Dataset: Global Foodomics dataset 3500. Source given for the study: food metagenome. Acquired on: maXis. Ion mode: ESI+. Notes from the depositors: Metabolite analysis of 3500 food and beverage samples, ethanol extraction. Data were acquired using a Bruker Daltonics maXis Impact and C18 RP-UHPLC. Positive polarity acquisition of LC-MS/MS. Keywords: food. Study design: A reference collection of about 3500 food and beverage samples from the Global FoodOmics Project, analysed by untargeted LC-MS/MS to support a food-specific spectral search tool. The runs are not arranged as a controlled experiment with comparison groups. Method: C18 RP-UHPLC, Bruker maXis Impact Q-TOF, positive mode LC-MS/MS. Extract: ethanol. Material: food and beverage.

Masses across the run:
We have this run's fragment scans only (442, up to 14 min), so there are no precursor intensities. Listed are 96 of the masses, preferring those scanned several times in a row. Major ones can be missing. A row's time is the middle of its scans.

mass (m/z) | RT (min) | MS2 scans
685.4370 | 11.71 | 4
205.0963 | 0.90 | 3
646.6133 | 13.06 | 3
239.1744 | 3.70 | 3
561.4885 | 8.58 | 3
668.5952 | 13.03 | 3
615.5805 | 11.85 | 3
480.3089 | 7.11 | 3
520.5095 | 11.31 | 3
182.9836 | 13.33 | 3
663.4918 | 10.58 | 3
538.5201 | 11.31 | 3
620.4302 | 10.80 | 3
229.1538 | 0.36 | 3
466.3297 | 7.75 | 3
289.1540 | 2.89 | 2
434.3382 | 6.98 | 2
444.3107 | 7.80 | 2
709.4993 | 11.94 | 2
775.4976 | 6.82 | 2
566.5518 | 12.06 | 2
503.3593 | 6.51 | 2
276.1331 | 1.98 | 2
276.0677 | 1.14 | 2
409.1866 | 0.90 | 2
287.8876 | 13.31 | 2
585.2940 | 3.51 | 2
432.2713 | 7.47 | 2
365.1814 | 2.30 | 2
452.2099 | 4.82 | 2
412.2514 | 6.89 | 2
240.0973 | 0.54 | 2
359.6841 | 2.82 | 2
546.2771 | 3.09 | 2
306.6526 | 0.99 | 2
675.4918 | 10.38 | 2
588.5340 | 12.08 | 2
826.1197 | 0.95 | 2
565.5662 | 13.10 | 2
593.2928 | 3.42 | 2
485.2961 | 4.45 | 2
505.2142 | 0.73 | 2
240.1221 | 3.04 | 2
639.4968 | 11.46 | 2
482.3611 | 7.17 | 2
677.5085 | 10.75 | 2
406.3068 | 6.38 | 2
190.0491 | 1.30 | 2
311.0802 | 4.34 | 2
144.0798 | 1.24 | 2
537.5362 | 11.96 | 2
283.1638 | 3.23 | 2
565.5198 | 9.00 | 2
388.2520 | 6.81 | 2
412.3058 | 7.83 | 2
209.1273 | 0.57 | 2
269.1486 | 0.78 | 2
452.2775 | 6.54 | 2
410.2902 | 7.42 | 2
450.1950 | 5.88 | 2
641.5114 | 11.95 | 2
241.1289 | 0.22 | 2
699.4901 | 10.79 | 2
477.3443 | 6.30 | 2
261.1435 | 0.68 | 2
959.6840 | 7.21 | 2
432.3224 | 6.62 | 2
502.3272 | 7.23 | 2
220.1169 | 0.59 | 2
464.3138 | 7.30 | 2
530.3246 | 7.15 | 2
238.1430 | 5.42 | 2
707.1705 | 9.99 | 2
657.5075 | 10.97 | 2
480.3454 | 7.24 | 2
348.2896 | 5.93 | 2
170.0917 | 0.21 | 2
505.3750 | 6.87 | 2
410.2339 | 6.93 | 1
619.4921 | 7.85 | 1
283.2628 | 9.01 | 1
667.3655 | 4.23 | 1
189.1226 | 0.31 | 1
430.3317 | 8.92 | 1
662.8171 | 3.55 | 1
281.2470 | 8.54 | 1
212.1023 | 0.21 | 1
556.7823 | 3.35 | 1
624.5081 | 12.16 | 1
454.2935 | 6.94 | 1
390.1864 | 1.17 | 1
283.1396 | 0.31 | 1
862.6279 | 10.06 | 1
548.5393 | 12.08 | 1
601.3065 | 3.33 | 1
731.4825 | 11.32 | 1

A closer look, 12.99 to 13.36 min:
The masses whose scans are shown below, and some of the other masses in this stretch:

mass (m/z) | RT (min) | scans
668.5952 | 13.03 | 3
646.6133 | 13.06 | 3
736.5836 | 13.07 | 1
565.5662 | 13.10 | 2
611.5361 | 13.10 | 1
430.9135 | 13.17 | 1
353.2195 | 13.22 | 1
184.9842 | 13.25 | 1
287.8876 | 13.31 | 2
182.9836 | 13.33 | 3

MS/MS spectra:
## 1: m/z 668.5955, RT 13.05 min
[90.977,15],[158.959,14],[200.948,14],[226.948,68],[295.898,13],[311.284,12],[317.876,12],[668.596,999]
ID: The ion is C42H79NNaO3+. Another ion of the same compound would help confirm this.

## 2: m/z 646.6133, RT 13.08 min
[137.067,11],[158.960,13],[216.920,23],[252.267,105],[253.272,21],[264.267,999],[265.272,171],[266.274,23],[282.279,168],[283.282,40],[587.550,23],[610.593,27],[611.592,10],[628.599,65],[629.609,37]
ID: Cer 18:1;O2/24:2, C42H79NO3, [M+H]+; ceramide by its class-specific fragments. Double-bond positions are not determined.
Annotated peaks: 628.599 C42H78NO2+ (loss of H2O); 282.279 C18H36NO+; 264.267 C18H34N+; 252.267 C17H34N+

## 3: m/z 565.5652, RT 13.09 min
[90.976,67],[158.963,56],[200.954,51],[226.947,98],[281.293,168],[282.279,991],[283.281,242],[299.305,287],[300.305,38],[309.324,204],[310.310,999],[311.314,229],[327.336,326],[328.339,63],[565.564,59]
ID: [M+H]+ of C36H72N2O2; a weak lead is N-[2-(hexadecanoylamino)ethyl]octadecanamide, CCCCCCCCCCCCCCCCCC(=O)NCCNC(=O)CCCCCCCCCCCCCCC or something close to it. Estimated probability 0.55. Likely class: Fatty Acyls.
Annotated peaks: 565.564 C36H73N2O2+ precursor; 327.336 C20H43N2O+; 310.310 C20H40NO+; 309.324 C20H41N2+; 299.305 C18H39N2O+; 282.279 C18H36NO+; 281.293 C18H37N2+

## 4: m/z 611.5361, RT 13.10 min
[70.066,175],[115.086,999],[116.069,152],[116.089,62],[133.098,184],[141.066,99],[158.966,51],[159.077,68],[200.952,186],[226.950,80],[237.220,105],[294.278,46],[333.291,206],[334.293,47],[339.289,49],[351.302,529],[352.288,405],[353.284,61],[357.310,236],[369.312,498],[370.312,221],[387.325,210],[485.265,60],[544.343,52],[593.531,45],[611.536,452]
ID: Ion C36H71N2O5+, likely [M+H]+ of C36H70N2O5; structure open. Estimated probability 0.97. Likely class: Carboxylic acids and derivatives.
Annotated peaks: 611.536 C36H71N2O5+ precursor; 369.312 C21H41N2O3+; 357.310 C20H41N2O3+; 351.302 C21H39N2O2+; 339.289 C21H39O3+; 333.291 C21H37N2O+; 294.278 C19H36NO+; 237.220 C16H29O+; 159.077 C6H11N2O3+; 141.066 C6H9N2O2+; 133.098 C5H13N2O2+; 116.069 C5H10NO2+; 115.086 C5H11N2O+; 70.066 C4H8N+
Possible structures for C36H70N2O5 [M+H]+ (probability): CCCCCCCCCCCCCC(CC(=O)NC(CCCN)C(=O)O)OC(=O)CCCCCCCCCCCC(C)C (in silico): 0.08; CCCCCCCCCCCCCCC(=O)OC(CCCCCCCCCCCCC)CC(=O)NC(CCCN)C(=O)O (in silico): 0.03; CC(C)CCCCCCCCCCCC(=O)OC(CCCCCCCCCCC(C)C)CC(=O)NC(CCCN)C(=O)O (in silico): 0.03; none of these: 0.86

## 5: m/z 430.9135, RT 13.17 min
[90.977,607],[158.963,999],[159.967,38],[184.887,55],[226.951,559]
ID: Reads as salt cluster ion. Estimated probability 0.80.

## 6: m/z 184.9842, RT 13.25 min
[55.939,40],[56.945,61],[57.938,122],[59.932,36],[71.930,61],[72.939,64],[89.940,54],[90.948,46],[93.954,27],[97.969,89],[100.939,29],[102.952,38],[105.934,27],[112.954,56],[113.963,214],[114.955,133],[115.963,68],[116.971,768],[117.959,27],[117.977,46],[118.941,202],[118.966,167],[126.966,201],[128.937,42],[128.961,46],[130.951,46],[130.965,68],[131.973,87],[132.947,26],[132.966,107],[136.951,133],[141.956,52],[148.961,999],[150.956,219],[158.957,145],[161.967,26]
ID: Reads as inorganic or metal-containing ion. Estimated probability 0.80.

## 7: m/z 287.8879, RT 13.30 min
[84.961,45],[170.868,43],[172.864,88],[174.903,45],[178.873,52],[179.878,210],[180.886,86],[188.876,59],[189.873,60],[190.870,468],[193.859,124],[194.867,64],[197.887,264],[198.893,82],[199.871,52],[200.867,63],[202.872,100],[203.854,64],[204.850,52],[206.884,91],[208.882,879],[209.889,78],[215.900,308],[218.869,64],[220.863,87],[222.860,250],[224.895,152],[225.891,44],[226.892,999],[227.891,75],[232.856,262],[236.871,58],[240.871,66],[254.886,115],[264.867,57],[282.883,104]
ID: Reads as inorganic or metal-containing ion. Estimated probability 0.80.

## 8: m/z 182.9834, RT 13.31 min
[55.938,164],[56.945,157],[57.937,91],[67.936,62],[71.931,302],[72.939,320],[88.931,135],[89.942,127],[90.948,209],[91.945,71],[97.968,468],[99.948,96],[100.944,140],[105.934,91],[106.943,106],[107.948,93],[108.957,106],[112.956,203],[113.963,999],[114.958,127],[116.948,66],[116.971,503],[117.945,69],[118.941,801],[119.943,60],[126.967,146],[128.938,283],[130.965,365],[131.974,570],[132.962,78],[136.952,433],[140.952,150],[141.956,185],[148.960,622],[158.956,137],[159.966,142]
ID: Reads as inorganic or metal-containing ion. Estimated probability 0.80.

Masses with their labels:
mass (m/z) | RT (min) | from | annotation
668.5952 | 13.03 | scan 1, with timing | probably [M+Na]+ of the molecule that gives 646.6133 (Cer 18:1;O2/24:2)
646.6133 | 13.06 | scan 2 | Cer 18:1;O2/24:2, C42H79NO3 [M+H]+
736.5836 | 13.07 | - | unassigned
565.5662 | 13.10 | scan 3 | tentatively N-[2-(hexadecanoylamino)ethyl]octadecanamide or an isomer, C36H72N2O2 [M+H]+, usually a lab contaminant
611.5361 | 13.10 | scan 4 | probably C36H70N2O5 [M+H]+
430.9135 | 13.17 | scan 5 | probably a salt cluster ion
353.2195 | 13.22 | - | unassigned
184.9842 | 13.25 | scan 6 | probably an inorganic or metal-containing ion
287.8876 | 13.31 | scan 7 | probably an inorganic or metal-containing ion
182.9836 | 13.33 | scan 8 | probably an inorganic or metal-containing ion

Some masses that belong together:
- At 13.06 min, 2 masses probably come from one molecule, Cer 18:1;O2/24:2 (C42H79NO3): 646.6133 [M+H]+ and 668.5952 [M+Na]+.